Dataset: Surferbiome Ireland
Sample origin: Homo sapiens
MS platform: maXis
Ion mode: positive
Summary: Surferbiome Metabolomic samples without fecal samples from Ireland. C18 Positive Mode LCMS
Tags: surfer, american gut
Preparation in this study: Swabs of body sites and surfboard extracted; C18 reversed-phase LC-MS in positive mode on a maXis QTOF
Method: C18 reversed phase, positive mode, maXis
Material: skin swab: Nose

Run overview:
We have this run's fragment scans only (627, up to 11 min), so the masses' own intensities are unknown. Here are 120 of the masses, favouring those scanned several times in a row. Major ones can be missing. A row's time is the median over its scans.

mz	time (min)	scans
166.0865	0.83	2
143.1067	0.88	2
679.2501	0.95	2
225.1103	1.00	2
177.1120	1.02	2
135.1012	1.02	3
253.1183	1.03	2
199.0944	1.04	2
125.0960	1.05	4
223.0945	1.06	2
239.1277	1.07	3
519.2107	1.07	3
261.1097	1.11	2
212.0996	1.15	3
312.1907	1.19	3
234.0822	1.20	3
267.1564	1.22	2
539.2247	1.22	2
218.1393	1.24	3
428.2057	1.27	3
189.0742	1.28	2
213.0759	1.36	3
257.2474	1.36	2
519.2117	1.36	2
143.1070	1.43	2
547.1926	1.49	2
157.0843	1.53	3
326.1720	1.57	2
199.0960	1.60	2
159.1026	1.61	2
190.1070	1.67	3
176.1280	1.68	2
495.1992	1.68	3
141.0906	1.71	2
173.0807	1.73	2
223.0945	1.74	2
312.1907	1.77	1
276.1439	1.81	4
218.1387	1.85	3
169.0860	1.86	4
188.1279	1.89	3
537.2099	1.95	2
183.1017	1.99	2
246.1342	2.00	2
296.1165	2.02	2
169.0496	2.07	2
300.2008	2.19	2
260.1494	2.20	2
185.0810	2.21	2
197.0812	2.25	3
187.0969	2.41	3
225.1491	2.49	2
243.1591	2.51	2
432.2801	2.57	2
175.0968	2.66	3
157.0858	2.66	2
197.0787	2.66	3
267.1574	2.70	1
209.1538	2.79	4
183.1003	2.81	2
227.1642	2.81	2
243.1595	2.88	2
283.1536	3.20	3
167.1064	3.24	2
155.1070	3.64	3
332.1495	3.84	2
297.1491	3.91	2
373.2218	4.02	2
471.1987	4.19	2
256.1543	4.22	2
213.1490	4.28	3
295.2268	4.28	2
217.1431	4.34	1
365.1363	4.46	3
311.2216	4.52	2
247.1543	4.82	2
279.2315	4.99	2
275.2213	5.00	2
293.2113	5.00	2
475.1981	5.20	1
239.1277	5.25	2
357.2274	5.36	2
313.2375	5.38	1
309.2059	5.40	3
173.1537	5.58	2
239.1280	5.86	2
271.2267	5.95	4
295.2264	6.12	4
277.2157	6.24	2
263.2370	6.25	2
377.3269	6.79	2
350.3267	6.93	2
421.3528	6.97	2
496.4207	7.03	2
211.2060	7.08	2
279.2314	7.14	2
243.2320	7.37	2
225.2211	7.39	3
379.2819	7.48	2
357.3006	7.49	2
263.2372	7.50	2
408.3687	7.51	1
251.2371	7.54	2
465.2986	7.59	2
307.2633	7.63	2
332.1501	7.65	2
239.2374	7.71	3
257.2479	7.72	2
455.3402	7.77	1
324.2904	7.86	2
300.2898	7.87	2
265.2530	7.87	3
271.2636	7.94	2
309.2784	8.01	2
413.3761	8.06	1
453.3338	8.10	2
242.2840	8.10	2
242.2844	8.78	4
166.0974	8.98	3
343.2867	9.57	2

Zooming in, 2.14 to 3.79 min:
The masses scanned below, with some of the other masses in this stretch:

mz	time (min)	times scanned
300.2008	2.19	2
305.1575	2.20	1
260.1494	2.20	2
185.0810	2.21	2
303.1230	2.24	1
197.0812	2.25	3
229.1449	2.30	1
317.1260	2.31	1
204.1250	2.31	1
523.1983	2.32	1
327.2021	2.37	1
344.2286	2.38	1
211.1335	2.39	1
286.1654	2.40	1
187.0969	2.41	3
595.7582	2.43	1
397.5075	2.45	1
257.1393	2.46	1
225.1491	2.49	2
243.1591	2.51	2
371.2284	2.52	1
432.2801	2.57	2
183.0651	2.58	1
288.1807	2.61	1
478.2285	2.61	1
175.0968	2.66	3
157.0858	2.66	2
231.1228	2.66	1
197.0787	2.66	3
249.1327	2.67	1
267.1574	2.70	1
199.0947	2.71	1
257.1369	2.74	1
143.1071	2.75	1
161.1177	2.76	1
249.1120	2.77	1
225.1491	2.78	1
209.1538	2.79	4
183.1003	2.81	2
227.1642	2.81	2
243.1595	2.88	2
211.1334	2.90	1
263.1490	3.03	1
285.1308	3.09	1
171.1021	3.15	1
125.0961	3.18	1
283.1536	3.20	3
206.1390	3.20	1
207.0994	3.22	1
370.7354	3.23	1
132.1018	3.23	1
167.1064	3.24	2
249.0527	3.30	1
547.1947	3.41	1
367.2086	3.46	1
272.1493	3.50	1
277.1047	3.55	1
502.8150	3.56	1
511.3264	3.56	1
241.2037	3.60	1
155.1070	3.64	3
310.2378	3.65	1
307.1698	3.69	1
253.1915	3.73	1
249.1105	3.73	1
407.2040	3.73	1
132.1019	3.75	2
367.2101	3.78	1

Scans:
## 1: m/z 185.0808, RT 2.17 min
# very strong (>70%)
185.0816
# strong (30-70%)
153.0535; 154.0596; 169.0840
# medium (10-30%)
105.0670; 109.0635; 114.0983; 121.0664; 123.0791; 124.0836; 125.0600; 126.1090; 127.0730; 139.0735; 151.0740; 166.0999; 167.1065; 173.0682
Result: Ion formula C9H13O4+; adduct and structure open. A better scan would help confirm this.

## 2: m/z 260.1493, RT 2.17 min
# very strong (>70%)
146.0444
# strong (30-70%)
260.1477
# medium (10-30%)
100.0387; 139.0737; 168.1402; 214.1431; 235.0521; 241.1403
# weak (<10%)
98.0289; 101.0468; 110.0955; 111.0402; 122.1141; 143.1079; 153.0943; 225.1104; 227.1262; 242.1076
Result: Ion formula probably C12H22NO5+. (p = 0.57).
Peaks: 100.0387 C4H6NO2+; 110.0955 C7H12N+; 146.0444 C5H8NO4+; 214.1431 C11H20NO3+ (loss of CH2O2); 260.1477 C12H22NO5+ (precursor)

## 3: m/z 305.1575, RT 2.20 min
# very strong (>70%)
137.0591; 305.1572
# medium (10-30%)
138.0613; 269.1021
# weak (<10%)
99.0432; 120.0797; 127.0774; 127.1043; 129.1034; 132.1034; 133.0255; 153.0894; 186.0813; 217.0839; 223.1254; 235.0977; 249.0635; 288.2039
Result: Tentatively Hexaethylene glycol, OCCOCCOCCOCCOCCOCCO (C12H26O7, [M+Na]+). Another ion of the same compound would help confirm this. (p = 0.57).
Peaks: 99.0432 C5H7O2+; 137.0591 C8H9O2+; 153.0894 C7H14NaO2+; 305.1572 C12H26NaO7+ (precursor)

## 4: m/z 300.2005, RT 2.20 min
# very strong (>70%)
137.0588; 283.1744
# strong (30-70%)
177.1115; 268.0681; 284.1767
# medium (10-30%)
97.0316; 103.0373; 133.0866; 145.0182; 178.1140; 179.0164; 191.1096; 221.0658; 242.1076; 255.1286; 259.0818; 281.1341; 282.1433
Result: Elutes with scan 3, and together they fit one molecule, C12H26O7, as [M+Na]+ there and [M+NH4]+ here. The ion is then C12H30NO7+.

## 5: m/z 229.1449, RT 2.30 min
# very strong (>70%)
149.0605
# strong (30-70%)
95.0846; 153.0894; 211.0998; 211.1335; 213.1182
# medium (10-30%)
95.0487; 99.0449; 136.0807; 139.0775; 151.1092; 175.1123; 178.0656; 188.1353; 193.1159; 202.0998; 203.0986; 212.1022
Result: Ion formula probably C12H21O4+. Much of the strong signal is not assigned to this ion.

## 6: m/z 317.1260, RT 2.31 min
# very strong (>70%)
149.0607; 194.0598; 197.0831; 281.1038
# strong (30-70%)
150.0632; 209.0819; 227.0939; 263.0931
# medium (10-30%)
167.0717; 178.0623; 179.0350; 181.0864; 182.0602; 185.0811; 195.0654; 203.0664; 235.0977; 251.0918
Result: Precursor loses 2 H2O to 281.1038, 3 H2O to 263.0931. Candidate ion formulas, none certain: C15H17N4O4+, score 0.10; C13H22N2O5P+, score 0.09. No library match.

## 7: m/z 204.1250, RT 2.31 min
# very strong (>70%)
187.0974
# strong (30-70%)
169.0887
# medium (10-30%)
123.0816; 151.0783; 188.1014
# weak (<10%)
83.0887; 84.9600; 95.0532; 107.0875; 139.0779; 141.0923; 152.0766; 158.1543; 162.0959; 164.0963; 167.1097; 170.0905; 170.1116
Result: Precursor loses NH3 to 187.0974. No formula scored well. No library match.

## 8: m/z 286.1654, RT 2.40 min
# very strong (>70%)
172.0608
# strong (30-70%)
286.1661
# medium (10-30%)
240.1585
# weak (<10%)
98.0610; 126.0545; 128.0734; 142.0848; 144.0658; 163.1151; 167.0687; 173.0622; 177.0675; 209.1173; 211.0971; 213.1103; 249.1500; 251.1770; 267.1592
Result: C14H24NO5+; most likely C14H23NO5 as [M+H]+. No structure assigned. (p = 0.93). Likely class: Carboxylic acids and derivatives.
Peaks: 126.0545 C6H8NO2+; 144.0658 C6H10NO3+; 172.0608 C7H10NO4+; 240.1585 C13H22NO3+ (loss of CH2O2); 286.1661 C14H24NO5+ (precursor)

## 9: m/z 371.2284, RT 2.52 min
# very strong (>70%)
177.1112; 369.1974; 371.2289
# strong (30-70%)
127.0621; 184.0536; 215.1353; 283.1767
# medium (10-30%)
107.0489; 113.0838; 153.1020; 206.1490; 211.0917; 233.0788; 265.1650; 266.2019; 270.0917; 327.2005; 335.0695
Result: No formula scored well. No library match.

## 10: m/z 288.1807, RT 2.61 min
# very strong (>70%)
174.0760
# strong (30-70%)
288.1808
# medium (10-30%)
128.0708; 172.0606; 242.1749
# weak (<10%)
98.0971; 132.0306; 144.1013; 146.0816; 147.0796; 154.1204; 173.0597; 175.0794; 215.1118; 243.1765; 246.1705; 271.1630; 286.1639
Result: C14H26NO5+; most likely C14H25NO5 as [M+H]+. No structure assigned. (p = 0.91). Likely class: Carboxylic acids and derivatives.
Peaks: 128.0708 C6H10NO2+; 146.0816 C6H12NO3+; 172.0606 C7H10NO4+; 174.0760 C7H12NO4+; 242.1749 C13H24NO3+ (loss of CH2O2); 288.1808 C14H26NO5+ (precursor)

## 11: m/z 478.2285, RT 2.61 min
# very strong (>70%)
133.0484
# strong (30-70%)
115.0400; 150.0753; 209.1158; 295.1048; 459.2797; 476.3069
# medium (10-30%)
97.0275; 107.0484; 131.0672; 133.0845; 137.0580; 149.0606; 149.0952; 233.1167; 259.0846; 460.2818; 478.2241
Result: Ion formula C21H36NO11+; adduct and structure open. A better scan would help confirm this.

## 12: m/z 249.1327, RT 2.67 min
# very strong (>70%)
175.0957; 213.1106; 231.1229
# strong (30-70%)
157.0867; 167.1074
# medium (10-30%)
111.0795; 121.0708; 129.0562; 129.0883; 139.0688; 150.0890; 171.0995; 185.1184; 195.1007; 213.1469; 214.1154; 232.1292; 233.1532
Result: A weak lead: MG 8:1;O2, C11H20O6, [M+H]+.

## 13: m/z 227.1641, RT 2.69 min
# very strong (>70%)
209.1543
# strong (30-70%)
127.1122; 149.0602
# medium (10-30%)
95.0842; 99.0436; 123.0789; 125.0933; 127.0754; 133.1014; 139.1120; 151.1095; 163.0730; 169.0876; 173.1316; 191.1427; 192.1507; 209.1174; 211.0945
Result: Ion formula C13H23O3+; adduct and structure open. (p = 0.97).
Peaks: 99.0436 C5H7O2+; 127.0754 C7H11O2+; 127.1122 C8H15O+; 133.1014 C10H13+; 139.1120 C9H15O+ (loss of C4H8O2); 173.1316 C13H17+ (loss of 3 H2O); 191.1427 C13H19O+ (loss of 2 H2O); 192.1507 C13H20O+•; 209.1543 C13H21O2+ (loss of H2O)

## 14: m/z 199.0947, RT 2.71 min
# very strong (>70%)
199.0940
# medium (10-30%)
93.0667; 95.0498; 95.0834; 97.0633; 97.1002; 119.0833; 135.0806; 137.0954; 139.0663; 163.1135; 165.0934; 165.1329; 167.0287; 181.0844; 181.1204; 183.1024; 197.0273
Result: Ion formula probably C8H16NaO4+. A better scan would help confirm this.

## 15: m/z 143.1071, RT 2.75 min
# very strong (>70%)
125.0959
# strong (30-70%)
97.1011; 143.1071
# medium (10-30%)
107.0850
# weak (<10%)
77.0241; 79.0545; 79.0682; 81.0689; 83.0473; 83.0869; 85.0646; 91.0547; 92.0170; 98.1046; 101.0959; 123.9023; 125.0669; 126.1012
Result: C8H15O2+; most likely C8H14O2 as [M+H]+. No structure assigned. (p = 0.96). Likely class: Lactones.
Chance of each structure for C8H14O2 [M+H]+: CCCC1CCCC(=O)O1 (0.22); gamma-Octanolactone, CCCCC1CCC(=O)O1 (0.12); other (0.66)
Peaks: 81.0689 C6H9+ (loss of C2H6O2); 97.1011 C7H13+ (loss of CH2O2); 107.0850 C8H11+ (loss of 2 H2O); 125.0959 C8H13O+ (loss of H2O); 143.1071 C8H15O2+ (precursor)

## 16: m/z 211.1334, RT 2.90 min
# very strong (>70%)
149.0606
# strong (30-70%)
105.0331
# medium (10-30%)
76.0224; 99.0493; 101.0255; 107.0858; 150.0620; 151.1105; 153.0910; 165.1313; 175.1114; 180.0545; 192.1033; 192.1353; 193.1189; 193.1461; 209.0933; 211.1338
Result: Ion formula C12H19O3+; adduct and structure open. (p = 0.99).
Chance of each structure for C12H18O3 [M+H]+: 3-[(E)-oct-1-enyl]oxolane-2,5-dione, CCCCCCC=CC1CC(=O)OC1=O (0.09); 3-(6-methylhept-1-enyl)oxolane-2,5-dione, CC(C)CCCC=CC1CC(=O)OC1=O (0.03); other (0.88)
Peaks: 105.0331 C7H5O+; 107.0858 C8H11+; 149.0606 C9H9O2+; 153.0910 C9H13O2+ (loss of C3H6O); 175.1114 C12H15O+ (loss of 2 H2O); 211.1338 C12H19O3+ (precursor)

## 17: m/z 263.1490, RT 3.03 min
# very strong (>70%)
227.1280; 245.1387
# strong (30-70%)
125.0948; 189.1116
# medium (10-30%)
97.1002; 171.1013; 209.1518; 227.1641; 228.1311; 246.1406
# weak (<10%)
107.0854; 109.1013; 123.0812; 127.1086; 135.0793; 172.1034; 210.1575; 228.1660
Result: A weak lead: MG 9:1;O2, C12H22O6, [M+H]+. (p = 0.50).
Peaks: 97.1002 C7H13+; 107.0854 C8H11+; 171.1013 C9H15O3+ (loss of C3H8O3); 189.1116 C9H17O4+ (loss of C3H6O2); 227.1280 C12H19O4+ (loss of 2 H2O); 245.1387 C12H21O5+ (loss of H2O)

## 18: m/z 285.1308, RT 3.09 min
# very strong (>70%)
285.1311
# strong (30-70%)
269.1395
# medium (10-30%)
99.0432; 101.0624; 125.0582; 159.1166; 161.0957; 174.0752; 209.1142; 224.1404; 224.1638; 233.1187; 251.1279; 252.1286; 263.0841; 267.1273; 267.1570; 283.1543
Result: Elutes with scan 17, and together they fit one molecule, C12H22O6, as [M+H]+ there and [M+Na]+ here. So this ion is probably C12H22NaO6+.

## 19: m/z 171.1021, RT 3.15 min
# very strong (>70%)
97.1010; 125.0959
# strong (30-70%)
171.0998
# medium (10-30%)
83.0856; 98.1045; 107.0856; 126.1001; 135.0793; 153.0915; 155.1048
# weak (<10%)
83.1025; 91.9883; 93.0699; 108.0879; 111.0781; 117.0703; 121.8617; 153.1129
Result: Ion formula C9H15O3+; adduct and structure open. (p = 1.00).
Chance of each structure for C9H14O3 [M+H]+: 3-butyl-3-methyloxolane-2,5-dione, CCCCC1(C)CC(=O)OC1=O (0.06); 4-butyloxane-2,6-dione, CCCCC1CC(=O)OC(=O)C1 (0.04); other (0.90)
Peaks: 83.0856 C6H11+ (loss of C3H4O3); 93.0699 C7H9+ (loss of C2H6O3); 97.1010 C7H13+ (loss of C2H2O3); 107.0856 C8H11+ (loss of CH2O2 + H2O); 117.0703 C9H9+ (loss of 3 H2O); 125.0959 C8H13O+ (loss of CH2O2); 153.0915 C9H13O2+ (loss of H2O); 171.0998 C9H15O3+ (precursor)

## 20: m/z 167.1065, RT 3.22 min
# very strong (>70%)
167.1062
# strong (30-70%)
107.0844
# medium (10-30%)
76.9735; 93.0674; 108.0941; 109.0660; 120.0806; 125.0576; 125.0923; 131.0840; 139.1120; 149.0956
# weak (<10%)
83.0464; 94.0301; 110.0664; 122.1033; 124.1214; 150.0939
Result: Precursor loses H2O to 149.0956, CO to 139.1120, 2 H2O to 131.0840, C2H4O2 to 107.0844. Low-mass fragments fit 120.0806 C8H10N+. Possible markers: 120.0806 (phenylalanine immonium). No formula scored well. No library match.

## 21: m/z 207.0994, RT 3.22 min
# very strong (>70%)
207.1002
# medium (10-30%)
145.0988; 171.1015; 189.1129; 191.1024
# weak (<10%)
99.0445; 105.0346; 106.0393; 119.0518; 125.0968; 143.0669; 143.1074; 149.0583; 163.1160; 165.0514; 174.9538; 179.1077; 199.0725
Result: Precursor loses C3H6 to 165.0514. Low-mass fragments fit 143.1074 C8H15O2+, 125.0968 C8H13O+, 106.0393 C5H4N3+, 99.0445 C5H7O2+. No formula scored well. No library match.

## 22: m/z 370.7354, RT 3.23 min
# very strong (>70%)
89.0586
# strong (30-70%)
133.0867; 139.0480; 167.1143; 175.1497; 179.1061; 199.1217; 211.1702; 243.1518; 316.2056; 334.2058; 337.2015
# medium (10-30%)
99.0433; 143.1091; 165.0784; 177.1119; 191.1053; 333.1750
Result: Low-mass fragments fit 133.0867 C6H13O3+. Possible markers: 133.0867 (polyethylene glycol unit). No formula scored well. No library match.

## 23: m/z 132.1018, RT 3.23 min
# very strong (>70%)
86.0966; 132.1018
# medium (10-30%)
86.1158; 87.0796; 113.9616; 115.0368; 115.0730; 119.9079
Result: C6H14NO2+; most likely C6H13NO2 as [M+H]+. No structure assigned. (p = 0.81).
Peaks: 86.0966 C5H12N+ (loss of CH2O2); 87.0796 C5H11O+ (loss of CH3NO); 132.1018 C6H14NO2+ (precursor)

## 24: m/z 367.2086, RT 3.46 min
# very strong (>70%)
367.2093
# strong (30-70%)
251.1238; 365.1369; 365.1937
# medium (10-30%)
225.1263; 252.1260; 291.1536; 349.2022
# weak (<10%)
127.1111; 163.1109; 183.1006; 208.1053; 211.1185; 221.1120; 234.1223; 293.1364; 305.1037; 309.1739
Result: Ion formula probably C18H32NaO6+. A better scan would help confirm this.

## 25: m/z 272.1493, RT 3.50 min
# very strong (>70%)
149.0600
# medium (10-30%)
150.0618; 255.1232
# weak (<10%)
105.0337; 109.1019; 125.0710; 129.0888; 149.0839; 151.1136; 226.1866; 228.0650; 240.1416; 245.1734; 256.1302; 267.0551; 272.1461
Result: [M+NH4]+ of C13H18O5, probably 2-[2-(2-hydroxyethoxy)ethoxy]ethyl benzoate, O=C(OCCOCCOCCO)c1ccccc1. (p = 0.72). Likely class: Benzene and substituted derivatives.
Chance of each structure for C13H18O5 [M+NH4]+: 2-[2-(2-hydroxyethoxy)ethoxy]ethyl benzoate, O=C(OCCOCCOCCO)c1ccccc1 (0.72); other (0.28)
Peaks: 105.0337 C7H5O+ benzoyl; 149.0600 C9H9O2+ (*CCOC(=O)c1ccccc1); 255.1232 C13H19O5+ (loss of NH3); 272.1461 C13H22NO5+ (precursor)

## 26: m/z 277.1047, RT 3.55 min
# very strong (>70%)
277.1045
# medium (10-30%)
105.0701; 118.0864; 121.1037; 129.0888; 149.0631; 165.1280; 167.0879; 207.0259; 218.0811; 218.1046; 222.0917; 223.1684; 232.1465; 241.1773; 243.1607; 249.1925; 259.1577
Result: Appears at about the same time as scan 25, and together they fit one molecule, C13H18O5, as [M+NH4]+ there and [M+Na]+ here. The ion is then C13H18NaO5+.

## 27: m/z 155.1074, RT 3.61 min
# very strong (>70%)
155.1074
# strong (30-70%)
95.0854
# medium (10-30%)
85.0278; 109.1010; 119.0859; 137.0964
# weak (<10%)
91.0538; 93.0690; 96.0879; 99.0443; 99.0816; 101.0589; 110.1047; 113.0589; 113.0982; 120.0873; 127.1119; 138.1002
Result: C9H15O2+; most likely C9H14O2 as [M+H]+. No structure assigned. (p = 0.89).
Chance of each structure for C9H14O2 [M+H]+: 5-pent-1-enyloxolan-2-one, CCCC=CC1CCC(=O)O1 (0.14); 5-(3-methylbut-1-enyl)oxolan-2-one, CC(C)C=CC1CCC(=O)O1 (0.04); other (0.82)
Peaks: 85.0278 C4H5O2+ (loss of C5H10); 91.0538 C7H7+; 93.0690 C7H9+ (loss of C2H6O2); 95.0854 C7H11+ (loss of C2H4O2); 99.0443 C5H7O2+ (loss of C4H8); 101.0589 C5H9O2+ (loss of C4H6); 109.1010 C8H13+ (loss of CH2O2); 113.0589 C6H9O2+ (loss of C3H6); 119.0859 C9H11+ (loss of 2 H2O); 127.1119 C8H15O+ (loss of CO); 137.0964 C9H13O+ (loss of H2O); 155.1074 C9H15O2+ (precursor)

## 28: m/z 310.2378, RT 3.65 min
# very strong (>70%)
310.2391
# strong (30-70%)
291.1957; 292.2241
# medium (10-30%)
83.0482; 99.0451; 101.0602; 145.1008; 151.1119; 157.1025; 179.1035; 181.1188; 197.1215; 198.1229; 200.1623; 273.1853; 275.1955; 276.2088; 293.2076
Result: Ion formula probably C18H32NO3+.

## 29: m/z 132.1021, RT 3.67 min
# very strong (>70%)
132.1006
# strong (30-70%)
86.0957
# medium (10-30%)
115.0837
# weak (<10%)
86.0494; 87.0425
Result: C6H14NO2+; most likely C6H13NO2 as [M+H]+. No structure assigned. (p = 0.92). Likely class: Carboxylic acids and derivatives.
Peaks: 86.0957 C5H12N+ (loss of CH2O2); 132.1006 C6H14NO2+ (precursor)

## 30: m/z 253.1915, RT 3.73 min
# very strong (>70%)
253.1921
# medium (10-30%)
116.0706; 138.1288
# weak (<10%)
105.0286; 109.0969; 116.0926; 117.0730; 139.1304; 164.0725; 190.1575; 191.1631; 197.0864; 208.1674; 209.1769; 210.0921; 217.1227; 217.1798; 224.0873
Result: Low-mass fragments fit 138.1288 C9H16N+, 116.0706 C5H10NO2+. No formula scored well. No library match.

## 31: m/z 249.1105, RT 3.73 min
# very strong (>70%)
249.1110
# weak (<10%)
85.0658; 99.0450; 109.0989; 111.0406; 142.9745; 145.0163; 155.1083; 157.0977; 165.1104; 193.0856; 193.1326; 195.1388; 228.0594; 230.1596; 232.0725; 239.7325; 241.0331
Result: Ion formula probably C12H18NaO4+. A better scan would help confirm this.

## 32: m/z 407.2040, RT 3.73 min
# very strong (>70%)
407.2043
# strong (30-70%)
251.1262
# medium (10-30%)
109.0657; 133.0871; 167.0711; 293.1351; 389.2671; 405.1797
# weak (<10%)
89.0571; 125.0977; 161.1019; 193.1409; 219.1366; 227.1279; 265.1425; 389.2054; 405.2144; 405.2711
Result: Low-mass fragments fit 167.0711 C9H11O3+, 109.0657 C7H9O+. No formula scored well. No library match.

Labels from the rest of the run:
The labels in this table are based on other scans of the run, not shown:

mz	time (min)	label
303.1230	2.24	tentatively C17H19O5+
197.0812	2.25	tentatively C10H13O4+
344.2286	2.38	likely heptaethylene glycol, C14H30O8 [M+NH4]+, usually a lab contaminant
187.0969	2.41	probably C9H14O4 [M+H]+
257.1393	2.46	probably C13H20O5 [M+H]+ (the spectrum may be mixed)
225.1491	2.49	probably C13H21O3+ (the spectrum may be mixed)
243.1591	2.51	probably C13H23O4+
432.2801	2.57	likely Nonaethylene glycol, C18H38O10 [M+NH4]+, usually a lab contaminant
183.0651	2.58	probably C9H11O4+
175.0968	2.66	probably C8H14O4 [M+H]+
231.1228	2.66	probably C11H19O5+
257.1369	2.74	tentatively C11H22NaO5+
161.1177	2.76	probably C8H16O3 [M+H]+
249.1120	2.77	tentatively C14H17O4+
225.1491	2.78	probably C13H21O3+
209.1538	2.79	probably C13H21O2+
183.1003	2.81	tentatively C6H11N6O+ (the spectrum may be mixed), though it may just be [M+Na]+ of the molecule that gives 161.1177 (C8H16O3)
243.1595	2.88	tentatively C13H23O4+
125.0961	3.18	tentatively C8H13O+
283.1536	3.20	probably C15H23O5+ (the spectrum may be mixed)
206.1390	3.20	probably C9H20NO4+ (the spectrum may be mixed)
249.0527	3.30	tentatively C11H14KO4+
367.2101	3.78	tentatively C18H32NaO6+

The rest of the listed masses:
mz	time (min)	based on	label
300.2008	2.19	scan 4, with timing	probably [M+NH4]+ of the molecule that gives 305.1575 (tentatively Hexaethylene glycol), usually a lab contaminant
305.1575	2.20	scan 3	tentatively Hexaethylene glycol, C12H26O7 [M+Na]+, usually a lab contaminant
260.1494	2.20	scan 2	tentatively C12H22NO5+
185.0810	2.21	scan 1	probably C9H13O4+
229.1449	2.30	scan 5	tentatively C12H21O4+ (the spectrum may be mixed)
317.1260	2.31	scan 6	unknown
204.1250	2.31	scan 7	unknown
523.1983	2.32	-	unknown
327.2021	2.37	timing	probably [M+H]+ of the molecule that gives 344.2286 (likely heptaethylene glycol), usually a lab contaminant
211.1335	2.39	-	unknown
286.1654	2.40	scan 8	probably C14H23NO5 [M+H]+
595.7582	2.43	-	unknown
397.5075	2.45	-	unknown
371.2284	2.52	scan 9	unknown
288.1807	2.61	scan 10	probably C14H25NO5 [M+H]+
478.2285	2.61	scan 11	probably C21H36NO11+
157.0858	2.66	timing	probably [M+H-H2O]+ of the molecule that gives 175.0968 (C8H14O4)
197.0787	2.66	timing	probably [M+Na]+ of the molecule that gives 175.0968 (C8H14O4)
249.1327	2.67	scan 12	tentatively MG 8:1;O2, C11H20O6 [M+H]+
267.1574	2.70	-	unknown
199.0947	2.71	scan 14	tentatively C8H16NaO4+
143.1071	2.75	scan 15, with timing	probably [M+H-H2O]+ of the molecule that gives 161.1177 (C8H16O3)
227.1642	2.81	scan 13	C13H23O3+
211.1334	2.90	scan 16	C12H19O3+
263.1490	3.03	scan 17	tentatively MG 9:1;O2, C12H22O6 [M+H]+
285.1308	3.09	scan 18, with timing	probably [M+Na]+ of the molecule that gives 263.1490 (tentatively MG 9:1;O2)
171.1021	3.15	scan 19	C9H15O3+
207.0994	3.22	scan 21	unknown
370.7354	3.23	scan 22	unknown
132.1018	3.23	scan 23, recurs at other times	probably C6H13NO2 [M+H]+ (perhaps background, or a peak's tail)
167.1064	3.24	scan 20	unknown
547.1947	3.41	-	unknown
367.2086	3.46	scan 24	tentatively C18H32NaO6+
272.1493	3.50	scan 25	likely 2-[2-(2-hydroxyethoxy)ethoxy]ethyl benzoate, C13H18O5 [M+NH4]+, usually a lab contaminant
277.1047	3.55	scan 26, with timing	probably [M+Na]+ of the molecule that gives 272.1493 (likely 2-[2-(2-hydroxyethoxy)ethoxy]ethyl benzoate), usually a lab contaminant
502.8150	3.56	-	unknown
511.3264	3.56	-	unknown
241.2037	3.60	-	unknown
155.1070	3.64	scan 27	probably C9H14O2 [M+H]+
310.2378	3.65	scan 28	tentatively C18H32NO3+
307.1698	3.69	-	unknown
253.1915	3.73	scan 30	unknown
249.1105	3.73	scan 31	tentatively C12H18NaO4+
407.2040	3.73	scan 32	unknown
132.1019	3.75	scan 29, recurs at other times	probably C6H13NO2 [M+H]+ (perhaps background, or a peak's tail)

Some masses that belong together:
- At 2.20 min, 2 masses probably come from one molecule, tentatively Hexaethylene glycol (C12H26O7), usually a lab contaminant: 305.1575 [M+Na]+ and 300.2008 [M+NH4]+.
- At 2.38 min, 2 masses probably come from one molecule, likely heptaethylene glycol (C14H30O8), usually a lab contaminant: 344.2286 [M+NH4]+ and 327.2021 [M+H]+.
- At 2.66 min, 3 masses probably come from one molecule, C8H14O4: 175.0968 [M+H]+, 197.0787 [M+Na]+ and 157.0858 [M+H-H2O]+.
- At 2.76 min, 2 masses probably come from one molecule, C8H16O3: 161.1177 [M+H]+ and 143.1071 [M+H-H2O]+.
- At 3.03 min, 2 masses probably come from one molecule, tentatively MG 9:1;O2 (C12H22O6): 263.1490 [M+H]+ and 285.1308 [M+Na]+.
- At 3.50 min, 2 masses probably come from one molecule, likely 2-[2-(2-hydroxyethoxy)ethoxy]ethyl benzoate (C13H18O5), usually a lab contaminant: 272.1493 [M+NH4]+ and 277.1047 [M+Na]+.